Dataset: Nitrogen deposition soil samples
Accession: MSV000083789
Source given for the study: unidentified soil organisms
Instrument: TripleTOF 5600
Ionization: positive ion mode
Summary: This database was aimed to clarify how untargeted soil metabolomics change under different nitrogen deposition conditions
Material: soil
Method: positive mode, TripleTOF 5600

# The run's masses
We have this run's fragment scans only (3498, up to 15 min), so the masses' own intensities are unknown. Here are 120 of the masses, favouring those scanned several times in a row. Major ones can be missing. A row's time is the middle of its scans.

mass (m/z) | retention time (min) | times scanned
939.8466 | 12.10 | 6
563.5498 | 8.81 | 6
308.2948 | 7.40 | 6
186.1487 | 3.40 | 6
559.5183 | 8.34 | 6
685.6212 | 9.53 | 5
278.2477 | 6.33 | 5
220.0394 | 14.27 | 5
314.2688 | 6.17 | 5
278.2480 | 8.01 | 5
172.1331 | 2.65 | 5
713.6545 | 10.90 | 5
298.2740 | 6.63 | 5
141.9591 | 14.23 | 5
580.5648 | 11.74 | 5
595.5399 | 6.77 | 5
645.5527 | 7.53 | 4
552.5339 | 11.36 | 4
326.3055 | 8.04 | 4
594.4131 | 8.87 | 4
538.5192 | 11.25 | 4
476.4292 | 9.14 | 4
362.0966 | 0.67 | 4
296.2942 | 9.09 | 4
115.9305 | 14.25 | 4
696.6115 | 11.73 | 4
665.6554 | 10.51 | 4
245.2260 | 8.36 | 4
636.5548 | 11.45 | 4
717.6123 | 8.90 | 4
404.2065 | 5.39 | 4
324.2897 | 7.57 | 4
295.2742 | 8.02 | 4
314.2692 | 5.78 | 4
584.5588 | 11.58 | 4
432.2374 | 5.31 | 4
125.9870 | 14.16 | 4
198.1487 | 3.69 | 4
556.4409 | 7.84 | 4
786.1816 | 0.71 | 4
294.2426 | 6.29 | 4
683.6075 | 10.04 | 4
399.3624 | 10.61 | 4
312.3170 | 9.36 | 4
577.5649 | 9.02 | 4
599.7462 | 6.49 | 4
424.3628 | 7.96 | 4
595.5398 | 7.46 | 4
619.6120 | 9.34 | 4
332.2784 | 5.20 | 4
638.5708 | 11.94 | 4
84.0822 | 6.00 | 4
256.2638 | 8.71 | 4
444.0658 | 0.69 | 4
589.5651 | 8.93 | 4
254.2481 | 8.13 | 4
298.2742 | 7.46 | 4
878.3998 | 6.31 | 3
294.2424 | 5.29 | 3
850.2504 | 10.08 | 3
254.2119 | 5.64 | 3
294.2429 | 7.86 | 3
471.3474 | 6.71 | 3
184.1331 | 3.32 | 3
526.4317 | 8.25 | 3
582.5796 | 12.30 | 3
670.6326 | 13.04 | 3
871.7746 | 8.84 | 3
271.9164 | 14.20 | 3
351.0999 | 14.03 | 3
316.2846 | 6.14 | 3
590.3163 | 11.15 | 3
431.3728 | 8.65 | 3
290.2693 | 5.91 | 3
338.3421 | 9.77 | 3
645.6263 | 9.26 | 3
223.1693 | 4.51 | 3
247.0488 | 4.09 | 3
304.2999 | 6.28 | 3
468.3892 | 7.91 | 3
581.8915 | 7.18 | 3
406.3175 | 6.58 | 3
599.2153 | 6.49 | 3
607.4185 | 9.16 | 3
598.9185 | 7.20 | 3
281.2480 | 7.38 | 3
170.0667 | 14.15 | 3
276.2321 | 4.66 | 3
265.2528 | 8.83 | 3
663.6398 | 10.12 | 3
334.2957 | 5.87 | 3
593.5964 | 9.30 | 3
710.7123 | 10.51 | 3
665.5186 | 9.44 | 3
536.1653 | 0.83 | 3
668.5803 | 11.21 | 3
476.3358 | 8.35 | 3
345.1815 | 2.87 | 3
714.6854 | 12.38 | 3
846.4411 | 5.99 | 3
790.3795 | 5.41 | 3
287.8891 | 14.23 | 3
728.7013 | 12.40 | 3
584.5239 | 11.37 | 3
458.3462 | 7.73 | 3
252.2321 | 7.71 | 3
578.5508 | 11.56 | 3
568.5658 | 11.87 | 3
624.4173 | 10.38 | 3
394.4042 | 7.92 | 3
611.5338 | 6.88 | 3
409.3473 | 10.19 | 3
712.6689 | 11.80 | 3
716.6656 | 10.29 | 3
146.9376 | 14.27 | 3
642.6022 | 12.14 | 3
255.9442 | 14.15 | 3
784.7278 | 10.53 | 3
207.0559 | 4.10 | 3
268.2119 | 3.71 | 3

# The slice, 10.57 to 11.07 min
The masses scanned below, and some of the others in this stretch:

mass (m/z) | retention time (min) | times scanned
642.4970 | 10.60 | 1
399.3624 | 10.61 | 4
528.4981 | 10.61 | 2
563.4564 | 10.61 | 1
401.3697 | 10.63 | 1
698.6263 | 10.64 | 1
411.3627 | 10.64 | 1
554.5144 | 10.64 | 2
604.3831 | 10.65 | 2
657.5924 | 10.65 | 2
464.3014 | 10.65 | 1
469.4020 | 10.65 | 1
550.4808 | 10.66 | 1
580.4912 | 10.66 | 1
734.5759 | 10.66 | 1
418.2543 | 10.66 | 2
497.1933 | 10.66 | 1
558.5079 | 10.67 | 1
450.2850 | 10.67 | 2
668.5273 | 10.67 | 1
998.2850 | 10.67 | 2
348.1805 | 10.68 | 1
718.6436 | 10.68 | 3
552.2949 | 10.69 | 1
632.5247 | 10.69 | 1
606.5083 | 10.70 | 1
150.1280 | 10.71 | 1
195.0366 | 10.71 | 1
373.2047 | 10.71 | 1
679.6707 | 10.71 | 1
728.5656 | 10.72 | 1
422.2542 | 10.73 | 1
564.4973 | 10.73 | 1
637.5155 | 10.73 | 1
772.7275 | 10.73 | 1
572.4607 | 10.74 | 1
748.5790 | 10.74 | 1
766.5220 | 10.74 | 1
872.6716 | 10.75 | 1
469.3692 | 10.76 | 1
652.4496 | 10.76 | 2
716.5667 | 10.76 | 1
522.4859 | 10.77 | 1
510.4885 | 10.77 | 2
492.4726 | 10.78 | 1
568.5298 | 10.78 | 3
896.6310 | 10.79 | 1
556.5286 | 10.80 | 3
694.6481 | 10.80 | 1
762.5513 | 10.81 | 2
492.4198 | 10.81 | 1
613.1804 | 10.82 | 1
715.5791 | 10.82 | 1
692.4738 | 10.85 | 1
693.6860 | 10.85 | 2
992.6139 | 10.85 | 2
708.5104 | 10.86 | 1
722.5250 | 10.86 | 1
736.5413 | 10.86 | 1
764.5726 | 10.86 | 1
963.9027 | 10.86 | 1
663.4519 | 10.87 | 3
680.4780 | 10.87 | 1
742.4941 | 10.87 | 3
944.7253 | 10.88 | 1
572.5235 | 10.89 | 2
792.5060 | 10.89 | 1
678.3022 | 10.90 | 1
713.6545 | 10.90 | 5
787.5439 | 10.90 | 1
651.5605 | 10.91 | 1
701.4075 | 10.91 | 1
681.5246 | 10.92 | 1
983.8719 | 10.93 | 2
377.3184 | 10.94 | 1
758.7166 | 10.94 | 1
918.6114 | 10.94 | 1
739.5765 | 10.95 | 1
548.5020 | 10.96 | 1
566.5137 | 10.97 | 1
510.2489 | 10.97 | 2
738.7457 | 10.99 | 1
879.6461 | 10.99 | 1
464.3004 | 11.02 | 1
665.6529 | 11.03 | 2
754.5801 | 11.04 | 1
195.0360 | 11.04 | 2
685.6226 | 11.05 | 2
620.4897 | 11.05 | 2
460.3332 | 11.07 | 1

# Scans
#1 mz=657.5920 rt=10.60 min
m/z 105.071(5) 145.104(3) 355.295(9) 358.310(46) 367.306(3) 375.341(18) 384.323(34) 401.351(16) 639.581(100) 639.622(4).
Ion C42H77N2O3+, likely [M+H]+ of C42H76N2O3; structure open. Likely class: Fatty Acyls.
Peaks:
- 105.071 = C8H9+
- 355.295 = C20H39N2O3+
- 358.310 = C24H40NO+
- 384.323 = C26H42NO+
- 401.351 = C26H45N2O+
- 639.581 = C42H75N2O2+

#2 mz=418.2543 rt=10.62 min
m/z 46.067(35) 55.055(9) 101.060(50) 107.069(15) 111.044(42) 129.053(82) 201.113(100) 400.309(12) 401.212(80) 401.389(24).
Small ions: 107.069 C4H11O3+, 55.055 C4H7+.

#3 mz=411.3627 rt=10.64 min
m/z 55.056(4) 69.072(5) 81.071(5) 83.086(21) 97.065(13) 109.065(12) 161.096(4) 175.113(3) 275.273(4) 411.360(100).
[M+H]+ of C29H46O; best candidate, uncertain: Stigmasta-4,22-dien-3-one, CCC(C=CC(C)C1CCC2C3CCC4=CC(=O)CCC4(C)C3CCC12C)C(C)C. Likely class: Steroids and steroid derivatives.
Chance of each structure for C29H46O [M+H]+:
- Stigmasta-4,22-dien-3-one, CCC(C=CC(C)C1CCC2C3CCC4=CC(=O)CCC4(C)C3CCC12C)C(C)C, p=0.54
- none of these, p=0.46
Peaks:
- 81.071 = C6H9+
- 83.086 = C6H11+
- 97.065 = C6H9O+
- 109.065 = C7H9O+
- 161.096 = C11H13O+
- 175.113 = C12H15O+
- 275.273 = C20H35+
- 411.360 = precursor

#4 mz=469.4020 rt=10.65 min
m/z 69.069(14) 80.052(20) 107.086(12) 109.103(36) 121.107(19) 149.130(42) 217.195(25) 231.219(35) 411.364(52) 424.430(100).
Small ions: 109.103 C8H13+, 107.086 C8H11+, 69.069 C5H9+.

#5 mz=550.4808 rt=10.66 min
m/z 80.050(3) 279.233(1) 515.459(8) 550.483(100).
Composition C32H65NNaO4+; not identified further. Another ion of the same compound would help confirm this.

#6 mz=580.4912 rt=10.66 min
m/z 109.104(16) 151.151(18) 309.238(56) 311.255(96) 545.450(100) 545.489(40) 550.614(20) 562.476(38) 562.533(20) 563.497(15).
Composition C35H66NO5+; not identified further.

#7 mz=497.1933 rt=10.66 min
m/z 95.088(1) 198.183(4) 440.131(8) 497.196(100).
Composition C29H30NaO6+; not identified further. Another ion of the same compound would help confirm this.

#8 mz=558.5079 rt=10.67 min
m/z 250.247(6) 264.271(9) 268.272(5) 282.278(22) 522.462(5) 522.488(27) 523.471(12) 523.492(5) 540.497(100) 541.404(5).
Tentatively the lipid Cer 33:0;O4 (C33H67NO5, [M+H]+).
Peaks:
- 282.278 = C18H36NO+
- 522.488 = C33H64NO3+
- 523.471 = C33H63O4+
- 540.497 = C33H66NO4+

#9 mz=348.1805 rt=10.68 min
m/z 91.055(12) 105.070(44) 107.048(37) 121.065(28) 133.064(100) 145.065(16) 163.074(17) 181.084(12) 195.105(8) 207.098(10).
Ion C19H26NO5+, likely [M+NH4]+ of C19H22O5; structure open.
Chance of each structure for C19H22O5 [M+NH4]+:
- OCC(O)COc1ccc(Cc2ccc(OCC3CO3)cc2)cc1, p=0.14
- OCC(O)COc1ccccc1Cc1ccccc1OCC1CO1, p=0.06
- OCC(O)COc1ccccc1Cc1ccc(OCC2CO2)cc1, p=0.05
- none of these, p=0.75
Peaks:
- 91.055 = C7H7+
- 105.070 = C8H9+
- 107.048 = C7H7O+
- 121.065 = C8H9O+
- 133.064 = C9H9O+
- 145.065 = C10H9O+
- 163.074 = C10H11O2+

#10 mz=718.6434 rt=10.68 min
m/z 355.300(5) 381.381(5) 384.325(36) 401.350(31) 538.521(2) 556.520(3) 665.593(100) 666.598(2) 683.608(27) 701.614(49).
Ion C44H84N3O4+, likely [M+NH4]+ of C44H80N2O4; structure open.
Peaks:
- 355.300 = C25H39O+
- 381.381 = C24H49N2O+
- 401.350 = C26H45N2O+
- 665.593 = C44H77N2O2+
- 683.608 = C44H79N2O3+
- 701.614 = C44H81N2O4+

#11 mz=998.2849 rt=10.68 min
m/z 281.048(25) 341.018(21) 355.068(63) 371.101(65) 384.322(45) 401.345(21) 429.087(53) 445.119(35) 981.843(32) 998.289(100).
Not annotated.

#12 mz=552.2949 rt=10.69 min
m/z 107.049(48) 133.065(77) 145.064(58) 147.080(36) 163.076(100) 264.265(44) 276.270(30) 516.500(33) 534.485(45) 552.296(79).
Best ion formula, uncertain: C32H42NO7+. A better scan would help confirm this.
Peaks:
- 107.049 = C7H7O+
- 133.065 = C9H9O+
- 145.064 = C10H9O+
- 147.080 = C10H11O+
- 163.076 = C10H11O2+
- 276.270 = C19H34N+
- 552.296 = precursor

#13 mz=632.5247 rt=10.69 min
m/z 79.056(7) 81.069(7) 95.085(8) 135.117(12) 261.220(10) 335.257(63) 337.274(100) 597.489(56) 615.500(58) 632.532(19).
diacylglycerol; DG 18:2_18:3; C39H66O5; [M+NH4]+.
Peaks:
- 81.069 = C6H9+
- 95.085 = C7H11+
- 135.117 = C10H15+
- 261.220 = C18H29O+
- 335.257 = C21H35O3+
- 337.274 = C21H37O3+
- 597.489 = C39H65O4+
- 615.500 = C39H67O5+
- 632.532 = precursor

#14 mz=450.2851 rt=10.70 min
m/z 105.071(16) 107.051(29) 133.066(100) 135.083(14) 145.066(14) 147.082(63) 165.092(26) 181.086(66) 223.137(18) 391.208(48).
Ion C25H40NO6+, likely [M+NH4]+ of C25H36O6; structure open. Likely class: Benzene and substituted derivatives.
Peaks:
- 105.071 = C8H9+
- 145.066 = C10H9O+
- 147.082 = C10H11O+
- 165.092 = C10H13O2+
- 181.086 = C10H13O3+
- 391.208 = C22H31O6+

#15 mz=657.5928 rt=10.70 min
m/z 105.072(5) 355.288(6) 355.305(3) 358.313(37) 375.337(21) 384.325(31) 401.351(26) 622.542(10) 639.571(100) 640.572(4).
Ion C42H77N2O3+, likely [M+H]+ of C42H76N2O3; structure open. Likely class: Fatty Acyls.
Peaks:
- 358.313 = C24H40NO+
- 375.337 = C24H43N2O+
- 384.325 = C26H42NO+
- 401.351 = C26H45N2O+

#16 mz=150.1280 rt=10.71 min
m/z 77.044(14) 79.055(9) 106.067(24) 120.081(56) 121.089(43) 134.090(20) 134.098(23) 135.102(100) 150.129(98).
Composition C10H16N+; not identified further. A better scan would help confirm this.

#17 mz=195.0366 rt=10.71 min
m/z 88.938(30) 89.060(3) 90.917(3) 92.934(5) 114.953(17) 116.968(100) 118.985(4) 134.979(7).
Reads as inorganic or metal-containing ion.

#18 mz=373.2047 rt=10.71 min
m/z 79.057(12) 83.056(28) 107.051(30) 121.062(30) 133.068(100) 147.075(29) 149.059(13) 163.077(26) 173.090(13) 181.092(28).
Best ion formula, uncertain: C22H29O5+. Another ion of the same compound would help confirm this. Some main peaks are unassigned, so the spectrum may be mixed.

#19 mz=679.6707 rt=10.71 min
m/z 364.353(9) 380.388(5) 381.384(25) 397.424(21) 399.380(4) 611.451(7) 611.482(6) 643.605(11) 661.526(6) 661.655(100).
Ion C43H87N2O3+, likely [M+H]+ of C43H86N2O3; structure open. A better scan would help confirm this.
Peaks:
- 380.388 = C25H50NO+
- 381.384 = C24H49N2O+
- 399.380 = C25H51O3+
- 661.655 = C43H85N2O2+

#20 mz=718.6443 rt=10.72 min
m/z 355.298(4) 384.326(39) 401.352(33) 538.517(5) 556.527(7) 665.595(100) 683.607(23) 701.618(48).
Ion C44H84N3O4+, likely [M+NH4]+ of C44H80N2O4; structure open.
Peaks:
- 384.326 = C26H42NO+
- 401.352 = C26H45N2O+
- 538.517 = C34H68NO3+
- 556.527 = C34H70NO4+
- 665.595 = C44H77N2O2+
- 683.607 = C44H79N2O3+
- 701.618 = C44H81N2O4+

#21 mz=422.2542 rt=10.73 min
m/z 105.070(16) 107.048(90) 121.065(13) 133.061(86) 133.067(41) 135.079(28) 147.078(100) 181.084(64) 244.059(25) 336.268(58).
Best ion formula, uncertain: C23H36NO6+. Another ion of the same compound would help confirm this.

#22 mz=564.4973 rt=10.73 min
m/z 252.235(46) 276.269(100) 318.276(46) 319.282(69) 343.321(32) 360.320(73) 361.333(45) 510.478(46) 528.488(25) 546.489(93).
Best ion formula, uncertain: C35H66NO4+.
Peaks:
- 276.269 = C19H34N+
- 319.282 = C18H39O4+
- 343.321 = C21H43O3+
- 361.333 = C21H45O4+
- 546.489 = C35H64NO3+

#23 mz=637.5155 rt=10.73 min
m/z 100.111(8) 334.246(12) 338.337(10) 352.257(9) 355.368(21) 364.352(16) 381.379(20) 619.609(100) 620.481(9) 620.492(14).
Mass differences fit NH3 to 620.492. Small ions: 100.111 C6H14N+.

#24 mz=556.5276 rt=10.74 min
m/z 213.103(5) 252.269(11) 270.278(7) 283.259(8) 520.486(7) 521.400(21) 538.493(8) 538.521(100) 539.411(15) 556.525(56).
Ion C34H70NO4+, likely [M+H]+ of C34H69NO4; structure open. Likely class: Sphingolipids. A better scan would help confirm this.
Peaks:
- 252.269 = C17H34N+
- 270.278 = C17H36NO+
- 538.521 = C34H68NO3+
- 556.525 = precursor

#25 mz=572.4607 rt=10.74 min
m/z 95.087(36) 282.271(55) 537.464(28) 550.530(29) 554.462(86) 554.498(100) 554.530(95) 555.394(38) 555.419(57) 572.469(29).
Best ion formula, uncertain: C34H63NNaO4+. Another ion of the same compound would help confirm this. Some main peaks are unassigned, so the spectrum may be mixed.

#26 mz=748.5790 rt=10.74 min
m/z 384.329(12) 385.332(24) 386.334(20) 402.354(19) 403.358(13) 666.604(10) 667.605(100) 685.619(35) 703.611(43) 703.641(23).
Formula candidates: C41H83NO8P+, score 0.15.

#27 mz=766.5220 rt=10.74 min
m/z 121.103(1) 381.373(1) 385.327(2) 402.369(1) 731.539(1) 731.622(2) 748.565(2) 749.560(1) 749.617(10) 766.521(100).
Best ion formula, uncertain: C41H77KNO9+. Another ion of the same compound would help confirm this.

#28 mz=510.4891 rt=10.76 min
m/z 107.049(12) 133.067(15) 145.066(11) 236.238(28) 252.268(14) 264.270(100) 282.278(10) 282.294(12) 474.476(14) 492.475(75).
The fragments point to ceramide: Cer 18:1;O2/14:0, C32H63NO3, [M+H]+. Double-bond positions are not determined.
Peaks:
- 107.049 = C7H7O+
- 236.238 = C16H30N+
- 252.268 = C17H34N+
- 264.270 = C18H34N+
- 282.278 = C18H36NO+
- 492.475 = C32H62NO2+

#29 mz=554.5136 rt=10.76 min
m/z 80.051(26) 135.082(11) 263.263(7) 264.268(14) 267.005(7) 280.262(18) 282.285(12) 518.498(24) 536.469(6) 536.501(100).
Formula candidates: C34H68NO4+, score 0.94. If right, neutral C34H67NO4, [M+H]+. Assuming C34H68NO4+: peaks explained: 536.501 C34H66NO3+, 518.498 C34H64NO2+, 280.262 C18H34NO+, 264.268 C18H34N+. Mass differences fit H2O to 536.501.

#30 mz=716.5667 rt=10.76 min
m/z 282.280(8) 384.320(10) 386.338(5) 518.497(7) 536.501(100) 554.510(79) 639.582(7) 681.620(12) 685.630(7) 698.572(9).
Ion C40H78NO9+, likely [M+H]+ of C40H77NO9; structure open. Likely class: Sphingolipids.
Peaks:
- 282.280 = C18H36NO+
- 518.497 = C34H64NO2+
- 536.501 = C34H66NO3+
- 554.510 = C34H68NO4+

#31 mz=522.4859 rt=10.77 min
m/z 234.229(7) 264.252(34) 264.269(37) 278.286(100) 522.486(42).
Tentatively the lipid Cer 33:2;O2 (C33H63NO3, [M+H]+).
Peaks:
- 264.269 = C18H34N+
- 278.286 = C19H36N+
- 522.486 = precursor

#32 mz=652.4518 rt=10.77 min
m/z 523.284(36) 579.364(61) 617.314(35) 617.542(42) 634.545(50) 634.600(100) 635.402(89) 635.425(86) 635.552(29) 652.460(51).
Mass differences fit NH3 to 635.425.

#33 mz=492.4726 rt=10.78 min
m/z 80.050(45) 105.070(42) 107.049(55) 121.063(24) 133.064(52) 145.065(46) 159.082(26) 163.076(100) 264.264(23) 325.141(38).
Small ions: 105.070 C8H9+, 80.050 C5H6N+.

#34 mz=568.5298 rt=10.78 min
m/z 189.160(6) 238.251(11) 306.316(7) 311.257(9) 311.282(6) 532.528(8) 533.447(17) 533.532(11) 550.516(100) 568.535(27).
Ion C35H70NO4+, likely [M+H]+ of C35H69NO4; structure open.
Peaks:
- 238.251 = C16H32N+
- 306.316 = C21H40N+
- 311.257 = C19H35O3+
- 550.516 = C35H68NO3+
- 568.535 = precursor

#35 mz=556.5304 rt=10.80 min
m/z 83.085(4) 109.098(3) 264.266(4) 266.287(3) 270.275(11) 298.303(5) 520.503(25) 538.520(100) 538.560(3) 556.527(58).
Probably Cer 34:0;O3, C34H69NO4, as [M+H]+. A better scan would help confirm this.
Peaks:
- 264.266 = C18H34N+
- 538.520 = C34H68NO3+
- 556.527 = precursor

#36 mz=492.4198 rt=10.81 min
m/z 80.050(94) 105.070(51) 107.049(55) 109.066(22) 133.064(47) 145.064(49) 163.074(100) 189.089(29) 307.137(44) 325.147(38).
Small ions: 80.050 C5H6N+.

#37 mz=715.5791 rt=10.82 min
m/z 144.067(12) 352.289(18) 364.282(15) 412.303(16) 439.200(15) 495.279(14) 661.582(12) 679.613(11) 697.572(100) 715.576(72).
Formula candidates: C40H79N2O8+, score 0.27; C47H75N2O3+, score 0.21. Mass differences fit H2O to 697.572.

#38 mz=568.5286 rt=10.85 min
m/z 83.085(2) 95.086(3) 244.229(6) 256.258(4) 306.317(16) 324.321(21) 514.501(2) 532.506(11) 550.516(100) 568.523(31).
Tentatively the lipid Cer 35:1;O3 (C35H69NO4, [M+H]+).
Peaks:
- 244.229 = C14H30NO2+
- 306.317 = C21H40N+
- 532.506 = C35H66NO2+
- 550.516 = C35H68NO3+

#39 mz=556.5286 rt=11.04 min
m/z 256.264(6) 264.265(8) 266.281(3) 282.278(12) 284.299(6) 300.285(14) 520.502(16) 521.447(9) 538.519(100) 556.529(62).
Best ion formula, uncertain: C34H70NO4+. Another ion of the same compound would help confirm this.
Peaks:
- 256.264 = C16H34NO+
- 282.278 = C18H36NO+
- 538.519 = C34H68NO3+
- 556.529 = precursor

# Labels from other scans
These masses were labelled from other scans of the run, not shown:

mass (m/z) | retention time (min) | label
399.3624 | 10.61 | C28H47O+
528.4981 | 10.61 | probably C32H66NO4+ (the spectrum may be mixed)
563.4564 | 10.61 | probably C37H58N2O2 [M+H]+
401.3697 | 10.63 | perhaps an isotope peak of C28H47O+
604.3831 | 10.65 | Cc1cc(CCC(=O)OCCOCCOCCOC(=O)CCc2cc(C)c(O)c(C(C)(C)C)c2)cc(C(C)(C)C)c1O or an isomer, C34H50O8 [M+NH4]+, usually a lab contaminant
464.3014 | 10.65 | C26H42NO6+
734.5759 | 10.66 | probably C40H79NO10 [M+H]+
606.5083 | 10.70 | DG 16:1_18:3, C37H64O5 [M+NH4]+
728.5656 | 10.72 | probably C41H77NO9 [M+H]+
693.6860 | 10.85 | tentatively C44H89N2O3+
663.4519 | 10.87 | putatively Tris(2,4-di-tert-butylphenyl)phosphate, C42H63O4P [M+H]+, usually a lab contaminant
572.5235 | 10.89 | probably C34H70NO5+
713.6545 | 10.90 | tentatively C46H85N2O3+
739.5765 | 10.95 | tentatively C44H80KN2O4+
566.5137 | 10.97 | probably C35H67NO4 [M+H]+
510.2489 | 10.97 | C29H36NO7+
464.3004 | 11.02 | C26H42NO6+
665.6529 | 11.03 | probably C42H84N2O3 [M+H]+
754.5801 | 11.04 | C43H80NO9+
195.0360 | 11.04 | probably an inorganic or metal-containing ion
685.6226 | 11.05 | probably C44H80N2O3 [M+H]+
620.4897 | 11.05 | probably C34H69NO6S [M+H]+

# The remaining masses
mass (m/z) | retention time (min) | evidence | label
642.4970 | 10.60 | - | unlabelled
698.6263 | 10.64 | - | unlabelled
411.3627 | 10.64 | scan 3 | tentatively Stigmasta-4,22-dien-3-one, C29H46O [M+H]+
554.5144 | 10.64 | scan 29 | unlabelled
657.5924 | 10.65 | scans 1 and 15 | probably C42H76N2O3 [M+H]+
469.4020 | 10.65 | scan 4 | unlabelled
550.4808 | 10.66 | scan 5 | probably C32H65NNaO4+
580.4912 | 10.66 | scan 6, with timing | probably C35H66NO5+, though it may just be [M+Na]+ of the molecule that gives 558.5079 (tentatively Cer 33:0;O4)
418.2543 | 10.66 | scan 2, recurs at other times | unlabelled (perhaps background, or a peak's tail)
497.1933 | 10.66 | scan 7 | probably C29H30NaO6+
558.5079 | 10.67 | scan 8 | tentatively Cer 33:0;O4, C33H67NO5 [M+H]+
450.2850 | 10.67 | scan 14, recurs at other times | probably C25H36O6 [M+NH4]+ (perhaps background, or a peak's tail)
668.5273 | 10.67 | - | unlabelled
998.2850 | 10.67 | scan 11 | unlabelled
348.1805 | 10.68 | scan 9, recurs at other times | probably C19H22O5 [M+NH4]+ (perhaps background, or a peak's tail)
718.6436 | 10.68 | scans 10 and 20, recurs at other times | probably C44H80N2O4 [M+NH4]+ (perhaps background, or a peak's tail)
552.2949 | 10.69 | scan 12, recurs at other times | tentatively C32H42NO7+ (perhaps background, or a peak's tail)
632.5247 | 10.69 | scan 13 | DG 18:2_18:3, C39H66O5 [M+NH4]+
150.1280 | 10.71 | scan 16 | probably C10H16N+
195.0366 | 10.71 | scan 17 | probably an inorganic or metal-containing ion
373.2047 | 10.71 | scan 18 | tentatively C22H29O5+ (the spectrum may be mixed)
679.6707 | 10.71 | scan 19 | probably C43H86N2O3 [M+H]+
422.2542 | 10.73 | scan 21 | tentatively C23H36NO6+
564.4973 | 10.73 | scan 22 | tentatively C35H66NO4+
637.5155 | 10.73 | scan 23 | unlabelled
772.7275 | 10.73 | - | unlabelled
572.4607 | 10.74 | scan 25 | tentatively C34H63NNaO4+ (the spectrum may be mixed)
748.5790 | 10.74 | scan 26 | unlabelled
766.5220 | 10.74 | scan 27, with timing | probably [M+K]+ of the molecule that gives 728.5656 (C41H77NO9)
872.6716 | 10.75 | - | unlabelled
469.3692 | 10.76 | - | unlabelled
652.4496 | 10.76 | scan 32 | unlabelled
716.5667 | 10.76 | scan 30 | probably C40H77NO9 [M+H]+
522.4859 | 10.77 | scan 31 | tentatively Cer 33:2;O2, C33H63NO3 [M+H]+
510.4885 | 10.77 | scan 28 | Cer 18:1;O2/14:0, C32H63NO3 [M+H]+
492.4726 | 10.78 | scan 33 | unlabelled
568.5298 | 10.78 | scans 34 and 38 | tentatively Cer 35:1;O3, C35H69NO4 [M+H]+
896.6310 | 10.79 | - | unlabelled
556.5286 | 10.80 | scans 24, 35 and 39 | likely Cer 34:0;O3, C34H69NO4 [M+H]+
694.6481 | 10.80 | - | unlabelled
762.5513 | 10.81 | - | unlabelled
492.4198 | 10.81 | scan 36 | unlabelled
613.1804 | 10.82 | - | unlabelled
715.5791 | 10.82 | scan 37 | unlabelled
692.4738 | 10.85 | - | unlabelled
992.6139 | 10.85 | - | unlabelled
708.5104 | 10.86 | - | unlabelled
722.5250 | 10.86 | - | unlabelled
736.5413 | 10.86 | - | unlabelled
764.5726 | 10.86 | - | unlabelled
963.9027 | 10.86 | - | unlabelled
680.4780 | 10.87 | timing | probably [M+NH4]+ of the molecule that gives 663.4519 (putatively Tris(2,4-di-tert-butylphenyl)phosphate), usually a lab contaminant
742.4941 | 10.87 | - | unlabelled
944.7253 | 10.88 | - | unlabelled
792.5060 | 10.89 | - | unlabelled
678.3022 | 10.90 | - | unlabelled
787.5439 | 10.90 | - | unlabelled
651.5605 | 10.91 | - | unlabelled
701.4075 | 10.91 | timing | probably [M+K]+ of the molecule that gives 663.4519 (putatively Tris(2,4-di-tert-butylphenyl)phosphate), usually a lab contaminant
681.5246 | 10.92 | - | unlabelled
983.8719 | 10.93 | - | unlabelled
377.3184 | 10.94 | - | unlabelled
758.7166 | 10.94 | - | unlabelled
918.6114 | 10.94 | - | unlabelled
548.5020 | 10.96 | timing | probably [M+H-H2O]+ of the molecule that gives 566.5137 (C35H67NO4)
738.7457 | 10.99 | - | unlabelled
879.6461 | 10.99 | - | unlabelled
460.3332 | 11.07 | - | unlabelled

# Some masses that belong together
- At 10.72 min, 2 masses probably come from one molecule, C41H77NO9: 728.5656 [M+H]+ and 766.5220 [M+K]+.
- At 10.87 min, 3 masses probably come from one molecule, putatively Tris(2,4-di-tert-butylphenyl)phosphate (C42H63O4P), usually a lab contaminant: 663.4519 [M+H]+, 680.4780 [M+NH4]+ and 701.4075 [M+K]+.
- At 10.97 min, 2 masses probably come from one molecule, C35H67NO4: 566.5137 [M+H]+ and 548.5020 [M+H-H2O]+.